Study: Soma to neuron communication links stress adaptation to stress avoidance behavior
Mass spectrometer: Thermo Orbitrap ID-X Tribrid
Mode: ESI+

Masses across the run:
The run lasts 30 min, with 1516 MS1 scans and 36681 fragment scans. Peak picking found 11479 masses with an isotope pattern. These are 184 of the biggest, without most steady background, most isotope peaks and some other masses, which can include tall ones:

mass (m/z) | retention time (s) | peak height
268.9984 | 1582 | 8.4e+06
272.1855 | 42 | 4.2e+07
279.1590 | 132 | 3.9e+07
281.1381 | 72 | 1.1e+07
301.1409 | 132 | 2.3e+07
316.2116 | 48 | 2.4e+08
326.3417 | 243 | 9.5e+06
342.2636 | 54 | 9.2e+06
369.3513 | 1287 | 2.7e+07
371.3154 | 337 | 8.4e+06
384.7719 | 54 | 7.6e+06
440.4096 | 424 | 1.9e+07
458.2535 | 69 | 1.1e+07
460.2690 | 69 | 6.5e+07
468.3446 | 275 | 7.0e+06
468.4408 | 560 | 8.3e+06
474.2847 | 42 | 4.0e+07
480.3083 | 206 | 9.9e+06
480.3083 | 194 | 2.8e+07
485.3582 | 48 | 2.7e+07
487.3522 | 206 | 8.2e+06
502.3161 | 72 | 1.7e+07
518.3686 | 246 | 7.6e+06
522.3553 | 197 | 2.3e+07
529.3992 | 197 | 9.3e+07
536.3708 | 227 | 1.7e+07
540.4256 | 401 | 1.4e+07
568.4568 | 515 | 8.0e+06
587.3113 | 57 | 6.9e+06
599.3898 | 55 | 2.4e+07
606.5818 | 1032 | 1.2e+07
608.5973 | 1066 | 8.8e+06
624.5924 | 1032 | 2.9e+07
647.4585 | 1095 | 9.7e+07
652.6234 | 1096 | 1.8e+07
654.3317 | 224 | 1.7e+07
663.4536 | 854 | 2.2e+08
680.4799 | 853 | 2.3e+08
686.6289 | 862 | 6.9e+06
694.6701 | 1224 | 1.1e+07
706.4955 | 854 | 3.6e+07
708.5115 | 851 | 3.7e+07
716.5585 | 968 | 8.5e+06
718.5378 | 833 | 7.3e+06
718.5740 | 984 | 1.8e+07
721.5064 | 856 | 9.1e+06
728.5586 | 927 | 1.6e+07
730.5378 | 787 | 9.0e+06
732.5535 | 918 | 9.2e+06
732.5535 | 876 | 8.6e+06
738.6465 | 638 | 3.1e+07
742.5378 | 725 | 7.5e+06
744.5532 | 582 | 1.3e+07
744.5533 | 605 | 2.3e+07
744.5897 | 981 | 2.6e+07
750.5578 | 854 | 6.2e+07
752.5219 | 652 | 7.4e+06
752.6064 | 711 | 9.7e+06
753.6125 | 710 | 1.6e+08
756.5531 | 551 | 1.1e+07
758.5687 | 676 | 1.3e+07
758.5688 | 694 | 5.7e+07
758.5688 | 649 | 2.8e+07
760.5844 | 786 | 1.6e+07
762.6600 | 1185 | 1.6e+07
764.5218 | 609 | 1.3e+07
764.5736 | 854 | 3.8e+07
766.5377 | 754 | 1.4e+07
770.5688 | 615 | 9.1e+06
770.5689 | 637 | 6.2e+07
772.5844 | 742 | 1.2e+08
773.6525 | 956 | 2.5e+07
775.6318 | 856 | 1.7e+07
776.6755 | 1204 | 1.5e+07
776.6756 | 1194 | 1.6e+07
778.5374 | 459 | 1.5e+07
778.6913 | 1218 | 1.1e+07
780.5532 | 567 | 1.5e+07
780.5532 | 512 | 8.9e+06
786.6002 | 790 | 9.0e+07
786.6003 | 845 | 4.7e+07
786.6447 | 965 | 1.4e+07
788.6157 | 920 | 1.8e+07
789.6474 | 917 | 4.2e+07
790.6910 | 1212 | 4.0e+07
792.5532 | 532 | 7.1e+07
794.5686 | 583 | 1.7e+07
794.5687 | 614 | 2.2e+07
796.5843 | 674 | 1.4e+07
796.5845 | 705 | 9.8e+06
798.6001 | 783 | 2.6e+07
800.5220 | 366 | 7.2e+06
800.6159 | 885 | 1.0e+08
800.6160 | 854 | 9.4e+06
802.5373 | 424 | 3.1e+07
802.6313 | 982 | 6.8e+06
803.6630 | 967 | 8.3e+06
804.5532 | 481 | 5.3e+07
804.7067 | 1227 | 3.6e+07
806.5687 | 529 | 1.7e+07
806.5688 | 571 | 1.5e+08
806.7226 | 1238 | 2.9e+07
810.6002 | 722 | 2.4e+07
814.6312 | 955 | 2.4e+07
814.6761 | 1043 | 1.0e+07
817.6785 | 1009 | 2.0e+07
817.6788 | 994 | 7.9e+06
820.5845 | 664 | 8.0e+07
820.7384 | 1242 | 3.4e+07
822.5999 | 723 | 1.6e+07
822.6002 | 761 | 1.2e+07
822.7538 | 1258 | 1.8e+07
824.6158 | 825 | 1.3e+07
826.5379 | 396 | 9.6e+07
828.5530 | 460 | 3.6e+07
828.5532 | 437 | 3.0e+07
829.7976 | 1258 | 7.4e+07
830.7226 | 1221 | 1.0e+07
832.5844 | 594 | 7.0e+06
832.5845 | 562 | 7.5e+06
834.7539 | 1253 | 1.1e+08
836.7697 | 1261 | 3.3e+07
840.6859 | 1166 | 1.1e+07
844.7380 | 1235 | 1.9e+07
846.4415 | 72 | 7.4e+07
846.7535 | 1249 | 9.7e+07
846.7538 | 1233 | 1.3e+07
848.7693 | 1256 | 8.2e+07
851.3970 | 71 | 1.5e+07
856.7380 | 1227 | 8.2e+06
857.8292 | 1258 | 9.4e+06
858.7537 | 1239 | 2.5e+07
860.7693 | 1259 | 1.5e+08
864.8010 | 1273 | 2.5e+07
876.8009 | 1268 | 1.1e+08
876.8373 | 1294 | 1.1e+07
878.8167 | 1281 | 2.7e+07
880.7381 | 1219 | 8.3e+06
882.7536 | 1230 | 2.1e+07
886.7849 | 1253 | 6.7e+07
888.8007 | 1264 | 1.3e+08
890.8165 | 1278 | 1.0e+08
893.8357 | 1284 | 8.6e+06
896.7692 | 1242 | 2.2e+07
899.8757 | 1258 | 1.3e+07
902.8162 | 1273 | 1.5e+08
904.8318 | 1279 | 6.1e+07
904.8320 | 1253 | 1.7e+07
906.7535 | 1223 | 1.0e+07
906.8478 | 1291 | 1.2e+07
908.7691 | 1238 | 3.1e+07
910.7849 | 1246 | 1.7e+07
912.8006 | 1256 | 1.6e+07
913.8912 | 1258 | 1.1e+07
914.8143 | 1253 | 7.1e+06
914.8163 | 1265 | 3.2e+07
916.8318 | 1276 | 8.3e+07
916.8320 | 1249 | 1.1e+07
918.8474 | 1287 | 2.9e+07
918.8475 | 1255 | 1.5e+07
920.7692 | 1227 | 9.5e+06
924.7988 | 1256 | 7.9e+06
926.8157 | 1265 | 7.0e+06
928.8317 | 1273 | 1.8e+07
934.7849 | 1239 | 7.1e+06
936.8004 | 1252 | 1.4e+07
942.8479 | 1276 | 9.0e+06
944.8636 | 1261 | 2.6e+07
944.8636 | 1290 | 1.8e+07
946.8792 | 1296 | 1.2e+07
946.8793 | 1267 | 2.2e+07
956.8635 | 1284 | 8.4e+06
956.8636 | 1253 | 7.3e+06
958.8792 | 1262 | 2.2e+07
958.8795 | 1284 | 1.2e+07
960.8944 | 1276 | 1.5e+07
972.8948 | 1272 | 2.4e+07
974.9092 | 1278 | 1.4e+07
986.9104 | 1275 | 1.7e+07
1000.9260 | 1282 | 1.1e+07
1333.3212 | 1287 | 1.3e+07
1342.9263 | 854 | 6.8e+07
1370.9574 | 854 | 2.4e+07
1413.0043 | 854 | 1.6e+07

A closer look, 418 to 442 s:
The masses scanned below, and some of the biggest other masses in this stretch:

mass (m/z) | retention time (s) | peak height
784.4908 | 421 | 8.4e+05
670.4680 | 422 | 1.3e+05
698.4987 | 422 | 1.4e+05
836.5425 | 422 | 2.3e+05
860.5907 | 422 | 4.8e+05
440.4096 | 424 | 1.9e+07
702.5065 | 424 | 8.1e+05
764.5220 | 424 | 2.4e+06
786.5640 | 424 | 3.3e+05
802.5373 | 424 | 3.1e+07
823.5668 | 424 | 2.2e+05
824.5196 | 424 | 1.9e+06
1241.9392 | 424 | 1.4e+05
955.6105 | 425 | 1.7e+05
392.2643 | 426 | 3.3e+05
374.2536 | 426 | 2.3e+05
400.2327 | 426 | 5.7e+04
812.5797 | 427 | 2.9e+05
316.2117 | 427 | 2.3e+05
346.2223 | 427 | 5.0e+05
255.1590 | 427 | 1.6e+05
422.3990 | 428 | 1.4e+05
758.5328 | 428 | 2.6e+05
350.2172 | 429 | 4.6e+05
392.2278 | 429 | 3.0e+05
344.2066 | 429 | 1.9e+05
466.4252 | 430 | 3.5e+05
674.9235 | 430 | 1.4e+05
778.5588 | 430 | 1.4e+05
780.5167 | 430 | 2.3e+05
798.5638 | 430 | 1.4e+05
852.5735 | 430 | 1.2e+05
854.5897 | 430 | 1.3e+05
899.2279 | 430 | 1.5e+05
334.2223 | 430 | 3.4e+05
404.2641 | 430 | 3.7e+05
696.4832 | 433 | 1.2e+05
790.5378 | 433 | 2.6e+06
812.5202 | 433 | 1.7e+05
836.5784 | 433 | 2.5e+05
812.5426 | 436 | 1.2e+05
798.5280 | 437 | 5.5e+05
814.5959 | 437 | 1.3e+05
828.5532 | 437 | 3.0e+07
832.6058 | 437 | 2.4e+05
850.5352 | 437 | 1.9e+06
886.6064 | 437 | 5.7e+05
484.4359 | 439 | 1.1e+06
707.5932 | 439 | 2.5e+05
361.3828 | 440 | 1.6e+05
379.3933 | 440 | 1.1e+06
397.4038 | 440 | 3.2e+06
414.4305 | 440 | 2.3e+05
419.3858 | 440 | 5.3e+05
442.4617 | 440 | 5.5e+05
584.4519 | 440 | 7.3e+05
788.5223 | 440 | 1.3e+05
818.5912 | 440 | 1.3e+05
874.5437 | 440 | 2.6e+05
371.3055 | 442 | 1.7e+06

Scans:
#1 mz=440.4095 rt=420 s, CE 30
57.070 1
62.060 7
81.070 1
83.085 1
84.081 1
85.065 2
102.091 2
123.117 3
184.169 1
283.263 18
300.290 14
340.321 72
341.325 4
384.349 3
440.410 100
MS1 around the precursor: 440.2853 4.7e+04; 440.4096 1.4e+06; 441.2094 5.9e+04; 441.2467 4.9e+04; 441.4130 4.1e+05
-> Ion C27H54NO3+, likely [M+H]+ of C27H53NO3; structure open. Likely class: Fatty Acyls.
Candidates for C27H53NO3 [M+H]+, with the chance of each: 0.20 CCCCCCCCCCCCCCCC(=O)OCCN1C(C)(C)CC(O)CC1(C)C (in silico); 0.80 something else
Peaks: m/z 440.410 precursor; m/z 340.321 C21H42NO2+; m/z 300.290 C18H38NO2+; m/z 283.263 C18H35O2+; m/z 123.117 C9H15+; m/z 62.060 C2H8NO+

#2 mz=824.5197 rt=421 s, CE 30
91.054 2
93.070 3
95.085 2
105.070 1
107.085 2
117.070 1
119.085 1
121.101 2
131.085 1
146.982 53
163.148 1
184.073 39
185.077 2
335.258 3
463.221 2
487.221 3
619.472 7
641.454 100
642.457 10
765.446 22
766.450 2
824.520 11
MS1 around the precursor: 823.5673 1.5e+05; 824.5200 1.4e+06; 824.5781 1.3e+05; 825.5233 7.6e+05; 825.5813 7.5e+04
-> Ion C46H76NNaO8P+, likely [M+Na]+ of C46H76NO8P; structure open.
Peaks: m/z 824.520 precursor; m/z 765.446 C43H67NaO8P+ loss of C3H9N; m/z 619.472 C41H63O4+; m/z 146.982 C2H5NaO4P+

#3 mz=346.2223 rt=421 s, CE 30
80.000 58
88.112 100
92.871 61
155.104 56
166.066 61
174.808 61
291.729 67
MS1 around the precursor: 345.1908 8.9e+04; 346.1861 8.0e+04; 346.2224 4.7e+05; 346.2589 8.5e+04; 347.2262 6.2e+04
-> Best ion formula, uncertain: C17H32NO6+. This scan alone may not settle the call. Much of the strong signal is not assigned to this ion.

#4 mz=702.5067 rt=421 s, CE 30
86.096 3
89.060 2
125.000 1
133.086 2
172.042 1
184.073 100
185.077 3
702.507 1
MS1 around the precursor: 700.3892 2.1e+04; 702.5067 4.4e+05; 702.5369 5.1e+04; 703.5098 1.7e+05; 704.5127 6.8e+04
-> [M+H]+ of PC 30:2, C38H72NO8P (rule-based lipid annotation).
Peaks: m/z 702.507 precursor; m/z 184.073 C5H15NO4P+

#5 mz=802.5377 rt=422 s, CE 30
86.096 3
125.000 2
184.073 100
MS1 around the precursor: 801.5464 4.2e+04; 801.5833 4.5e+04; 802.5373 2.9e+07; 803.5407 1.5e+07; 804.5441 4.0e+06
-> Appears at about the same time as scan 2, and the two masses fit one molecule, C46H76NO8P, as [M+Na]+ there and [M+H]+ here. The ion is then C46H77NO8P+.
Peaks: m/z 184.073 C5H15NO4P+

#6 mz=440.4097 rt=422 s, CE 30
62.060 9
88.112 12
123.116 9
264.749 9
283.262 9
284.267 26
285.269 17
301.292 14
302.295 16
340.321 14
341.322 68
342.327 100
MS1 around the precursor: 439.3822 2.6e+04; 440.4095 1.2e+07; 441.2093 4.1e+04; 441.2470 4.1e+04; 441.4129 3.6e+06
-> Best ion formula, uncertain: C27H54NO3+.

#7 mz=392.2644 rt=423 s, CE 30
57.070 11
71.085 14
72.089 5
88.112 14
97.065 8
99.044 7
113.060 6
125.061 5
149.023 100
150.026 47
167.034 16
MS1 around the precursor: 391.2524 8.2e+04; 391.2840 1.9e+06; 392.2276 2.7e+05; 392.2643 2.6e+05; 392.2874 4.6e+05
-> Best ion formula, uncertain: C19H38NO7+. Another ion of the same compound would help confirm this. The spectrum may be mixed.
Peaks: m/z 167.034 C8H7O4+; m/z 149.023 C8H5O3+; m/z 113.060 C6H9O2+; m/z 99.044 C5H7O2+; m/z 97.065 C6H9O+; m/z 88.112 C5H14N+; m/z 71.085 C5H11+; m/z 57.070 C4H9+

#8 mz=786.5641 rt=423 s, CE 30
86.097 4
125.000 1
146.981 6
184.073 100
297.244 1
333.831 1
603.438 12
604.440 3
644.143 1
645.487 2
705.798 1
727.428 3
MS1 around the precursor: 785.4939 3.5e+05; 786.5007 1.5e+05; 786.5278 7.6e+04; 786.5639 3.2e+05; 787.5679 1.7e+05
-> Best ion formula, uncertain: C43H81NO9P+.
Peaks: m/z 603.438 C33H64O7P+; m/z 184.073 C5H15NO4P+

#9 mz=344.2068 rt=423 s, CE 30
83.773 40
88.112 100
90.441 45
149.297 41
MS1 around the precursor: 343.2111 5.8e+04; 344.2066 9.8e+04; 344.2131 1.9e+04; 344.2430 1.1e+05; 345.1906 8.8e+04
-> Best ion formula, uncertain: C17H30NO6+. Another ion of the same compound would help confirm this. Much of the strong signal is not assigned to this ion. The spectrum may be mixed.

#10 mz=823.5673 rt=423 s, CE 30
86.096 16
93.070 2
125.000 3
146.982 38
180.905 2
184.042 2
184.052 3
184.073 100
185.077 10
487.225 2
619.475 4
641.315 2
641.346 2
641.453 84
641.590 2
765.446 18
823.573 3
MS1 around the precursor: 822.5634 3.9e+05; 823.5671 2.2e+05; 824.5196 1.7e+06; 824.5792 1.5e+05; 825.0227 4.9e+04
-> Tentatively the lipid PC 38:6;O (C46H80NO9P, [M+H]+). The selected precursor is its M+1 isotope peak.

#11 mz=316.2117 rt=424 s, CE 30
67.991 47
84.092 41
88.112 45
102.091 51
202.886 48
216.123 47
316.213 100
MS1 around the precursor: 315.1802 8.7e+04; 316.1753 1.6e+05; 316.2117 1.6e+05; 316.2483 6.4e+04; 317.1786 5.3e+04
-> Best ion formula, uncertain: C16H30NO5+. The spectrum may be mixed.
Peaks: m/z 316.213 precursor; m/z 216.123 C10H18NO4+; m/z 102.091 C5H12NO+; m/z 88.112 C5H14N+

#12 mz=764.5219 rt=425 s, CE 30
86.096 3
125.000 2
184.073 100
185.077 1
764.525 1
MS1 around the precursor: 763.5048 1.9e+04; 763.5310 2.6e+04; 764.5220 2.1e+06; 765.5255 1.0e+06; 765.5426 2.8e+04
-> Best ion formula, uncertain: C43H75NO8P+.
Peaks: m/z 764.525 precursor; m/z 184.073 C5H15NO4P+

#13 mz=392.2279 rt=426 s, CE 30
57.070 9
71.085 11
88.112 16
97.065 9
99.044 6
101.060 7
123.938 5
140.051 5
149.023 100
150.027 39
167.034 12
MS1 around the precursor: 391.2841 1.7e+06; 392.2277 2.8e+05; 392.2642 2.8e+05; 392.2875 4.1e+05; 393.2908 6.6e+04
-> Best ion formula, uncertain: C18H34NO8+. This spectrum alone may not be enough to confirm it. The spectrum may be mixed.
Peaks: m/z 167.034 C8H7O4+; m/z 149.023 C8H5O3+; m/z 101.060 C5H9O2+; m/z 99.044 C5H7O2+; m/z 97.065 C6H9O+; m/z 71.085 C5H11+; m/z 57.070 C4H9+

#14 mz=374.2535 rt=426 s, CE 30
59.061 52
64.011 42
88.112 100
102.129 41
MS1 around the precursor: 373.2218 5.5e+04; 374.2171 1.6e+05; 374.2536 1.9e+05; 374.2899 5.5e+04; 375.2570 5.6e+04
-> Best ion formula, uncertain: C19H36NO6+. This scan alone may not settle the call. The spectrum may be mixed.

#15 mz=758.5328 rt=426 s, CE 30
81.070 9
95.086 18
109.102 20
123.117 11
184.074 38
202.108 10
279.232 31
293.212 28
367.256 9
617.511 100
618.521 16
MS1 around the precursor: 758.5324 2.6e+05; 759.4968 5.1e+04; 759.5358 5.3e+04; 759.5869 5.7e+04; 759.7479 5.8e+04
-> Ion formula C41H77NO9P+; adduct and structure open.
Peaks: m/z 618.521 C35H73NO5P+; m/z 617.511 C39H69O5+; m/z 279.232 C18H31O2+; m/z 202.108 C9H16NO4+; m/z 123.117 C9H15+; m/z 109.102 C8H13+; m/z 95.086 C7H11+; m/z 81.070 C6H9+

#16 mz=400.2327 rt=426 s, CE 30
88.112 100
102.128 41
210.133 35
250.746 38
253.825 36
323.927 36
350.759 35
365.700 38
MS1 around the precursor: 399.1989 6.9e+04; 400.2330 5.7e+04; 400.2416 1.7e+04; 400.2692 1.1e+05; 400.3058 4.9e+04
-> Best ion formula, uncertain: C20H34NO7+. Much of the strong signal is not assigned to this ion. The spectrum may be mixed.

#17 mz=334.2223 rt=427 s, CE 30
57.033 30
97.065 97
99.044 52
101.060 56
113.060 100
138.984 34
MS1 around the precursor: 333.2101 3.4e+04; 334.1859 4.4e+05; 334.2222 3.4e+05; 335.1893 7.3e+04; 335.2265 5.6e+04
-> Best ion formula, uncertain: C16H32NO6+. The spectrum may be mixed.
Candidates for C16H28O6 [M+NH4]+, with the chance of each: 0.08 CCCCOC1C(C2COC(C)(C)O2)OC2OC(C)(C)OC21; 0.05 CC1OC(C)(C)OC1C1OC(C)(C)OC1C1COC(C)(C)O1; 0.87 something else
Peaks: m/z 113.060 C6H9O2+; m/z 101.060 C5H9O2+; m/z 99.044 C5H7O2+; m/z 97.065 C6H9O+; m/z 57.033 C3H5O+

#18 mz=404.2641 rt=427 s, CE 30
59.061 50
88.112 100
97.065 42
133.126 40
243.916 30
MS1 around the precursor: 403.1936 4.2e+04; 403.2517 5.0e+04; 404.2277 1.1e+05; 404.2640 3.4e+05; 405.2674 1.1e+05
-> Best ion formula, uncertain: C20H38NO7+. This scan alone may not settle the call.
Peaks: m/z 97.065 C6H9O+; m/z 88.112 C5H14N+

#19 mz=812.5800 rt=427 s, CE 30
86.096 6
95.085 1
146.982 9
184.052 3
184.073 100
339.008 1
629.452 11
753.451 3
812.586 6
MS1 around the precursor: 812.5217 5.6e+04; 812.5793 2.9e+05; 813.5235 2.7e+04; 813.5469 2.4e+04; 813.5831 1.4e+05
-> Best ion formula, uncertain: C45H83NO9P+.
Peaks: m/z 812.586 precursor; m/z 629.452 C35H66O7P+; m/z 184.073 C5H15NO4P+; m/z 86.096 C5H12N+

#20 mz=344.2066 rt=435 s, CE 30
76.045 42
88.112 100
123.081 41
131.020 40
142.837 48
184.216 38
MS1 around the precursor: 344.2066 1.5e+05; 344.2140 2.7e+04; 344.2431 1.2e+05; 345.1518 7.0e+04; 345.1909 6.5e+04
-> Best ion formula, uncertain: C17H30NO6+. Another ion of the same compound would help confirm this. The spectrum may be mixed.

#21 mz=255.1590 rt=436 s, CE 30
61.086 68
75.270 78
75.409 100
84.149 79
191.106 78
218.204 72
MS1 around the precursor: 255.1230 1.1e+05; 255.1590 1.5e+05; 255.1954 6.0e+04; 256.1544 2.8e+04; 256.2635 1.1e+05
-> Best ion formula, uncertain: C14H23O4+. This scan alone may not settle the call. Much of the strong signal is not assigned to this ion. The spectrum may be mixed.

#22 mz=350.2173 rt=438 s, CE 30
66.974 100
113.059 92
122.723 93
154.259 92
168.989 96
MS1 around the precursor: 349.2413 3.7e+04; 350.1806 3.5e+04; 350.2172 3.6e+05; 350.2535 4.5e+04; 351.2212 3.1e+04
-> Best ion formula, uncertain: C16H32NO7+. Another ion of the same compound would help confirm this. Much of the strong signal is not assigned to this ion.

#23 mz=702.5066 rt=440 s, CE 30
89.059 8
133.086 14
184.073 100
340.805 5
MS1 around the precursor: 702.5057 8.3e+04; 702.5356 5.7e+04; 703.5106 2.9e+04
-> Ion C38H73NO8P+, likely [M+H]+ of C38H72NO8P; structure open. Likely class: Glycerophospholipids.
Peaks: m/z 184.073 C5H15NO4P+

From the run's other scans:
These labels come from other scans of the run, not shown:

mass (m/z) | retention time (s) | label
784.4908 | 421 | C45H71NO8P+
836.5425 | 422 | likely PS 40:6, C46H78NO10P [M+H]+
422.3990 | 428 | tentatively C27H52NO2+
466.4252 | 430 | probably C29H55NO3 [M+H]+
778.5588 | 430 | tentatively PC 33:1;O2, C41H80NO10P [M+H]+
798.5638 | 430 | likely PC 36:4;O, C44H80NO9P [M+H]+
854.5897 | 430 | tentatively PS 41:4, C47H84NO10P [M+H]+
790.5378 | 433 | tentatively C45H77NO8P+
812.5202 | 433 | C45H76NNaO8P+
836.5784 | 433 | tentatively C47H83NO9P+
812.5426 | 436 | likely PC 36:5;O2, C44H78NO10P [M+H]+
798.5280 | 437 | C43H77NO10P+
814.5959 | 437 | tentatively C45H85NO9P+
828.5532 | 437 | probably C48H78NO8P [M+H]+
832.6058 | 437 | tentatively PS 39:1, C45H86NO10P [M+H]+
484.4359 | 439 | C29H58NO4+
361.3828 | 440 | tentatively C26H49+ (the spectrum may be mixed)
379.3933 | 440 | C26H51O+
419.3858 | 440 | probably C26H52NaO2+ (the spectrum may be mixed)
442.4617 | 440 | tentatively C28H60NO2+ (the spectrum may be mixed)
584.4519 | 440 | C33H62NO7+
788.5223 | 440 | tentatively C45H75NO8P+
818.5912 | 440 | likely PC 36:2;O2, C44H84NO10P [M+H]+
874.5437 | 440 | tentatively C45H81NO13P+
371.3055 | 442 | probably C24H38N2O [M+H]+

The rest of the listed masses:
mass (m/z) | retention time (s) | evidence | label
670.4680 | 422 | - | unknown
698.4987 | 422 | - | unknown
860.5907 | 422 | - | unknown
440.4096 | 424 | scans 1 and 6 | probably C27H53NO3 [M+H]+
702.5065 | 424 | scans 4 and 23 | PC 30:2, C38H72NO8P [M+H]+
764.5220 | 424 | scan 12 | tentatively C43H75NO8P+
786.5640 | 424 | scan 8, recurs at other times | tentatively C43H81NO9P+ (perhaps background, or a peak's tail)
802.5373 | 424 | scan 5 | probably C46H76NO8P [M+H]+
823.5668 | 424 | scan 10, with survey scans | probably an isotope peak of 822.5635
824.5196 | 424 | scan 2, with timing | probably [M+Na]+ of the molecule that gives 802.5373 (C46H76NO8P)
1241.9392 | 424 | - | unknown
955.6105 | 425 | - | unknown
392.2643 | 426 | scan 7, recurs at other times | tentatively C19H38NO7+ (the spectrum may be mixed) (perhaps background, or a peak's tail)
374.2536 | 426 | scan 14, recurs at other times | tentatively C19H36NO6+ (the spectrum may be mixed) (perhaps background, or a peak's tail)
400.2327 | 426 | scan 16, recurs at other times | tentatively C20H34NO7+ (the spectrum may be mixed) (perhaps background, or a peak's tail)
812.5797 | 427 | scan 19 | tentatively C45H83NO9P+
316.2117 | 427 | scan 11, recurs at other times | tentatively C16H30NO5+ (the spectrum may be mixed) (perhaps background, or a peak's tail)
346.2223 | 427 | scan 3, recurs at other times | tentatively C17H32NO6+ (the spectrum may be mixed) (perhaps background, or a peak's tail)
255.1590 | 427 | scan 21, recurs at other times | tentatively C14H23O4+ (the spectrum may be mixed) (perhaps background, or a peak's tail)
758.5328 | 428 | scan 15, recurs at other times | C41H77NO9P+ (perhaps background, or a peak's tail)
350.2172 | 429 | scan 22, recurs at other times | tentatively C16H32NO7+ (the spectrum may be mixed) (perhaps background, or a peak's tail)
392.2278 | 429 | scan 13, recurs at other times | tentatively C18H34NO8+ (the spectrum may be mixed) (perhaps background, or a peak's tail)
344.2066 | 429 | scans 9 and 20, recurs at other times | tentatively C17H30NO6+ (the spectrum may be mixed) (perhaps background, or a peak's tail)
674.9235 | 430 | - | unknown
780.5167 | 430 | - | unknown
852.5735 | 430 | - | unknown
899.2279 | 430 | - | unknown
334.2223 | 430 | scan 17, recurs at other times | tentatively C16H32NO6+ (the spectrum may be mixed) (perhaps background, or a peak's tail)
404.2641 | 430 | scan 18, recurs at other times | tentatively C20H38NO7+ (perhaps background, or a peak's tail)
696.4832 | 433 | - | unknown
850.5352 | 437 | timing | probably [M+Na]+ of the molecule that gives 828.5532 (C48H78NO8P)
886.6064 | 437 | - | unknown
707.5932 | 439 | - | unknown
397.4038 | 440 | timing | probably [M+H]+ of the molecule that gives 419.3858 (C26H52O2)
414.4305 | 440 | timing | probably [M+NH4]+ of the molecule that gives 419.3858 (C26H52O2)

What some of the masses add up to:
- At 424 s, 2 masses probably come from one molecule, C46H76NO8P: 802.5373 [M+H]+ and 824.5196 [M+Na]+.
- At 437 s, 2 masses probably come from one molecule, C48H78NO8P: 828.5532 [M+H]+ and 850.5352 [M+Na]+.
- At 440 s, 3 masses probably come from one molecule, C26H52O2: 419.3858 [M+Na]+, 397.4038 [M+H]+ and 414.4305 [M+NH4]+.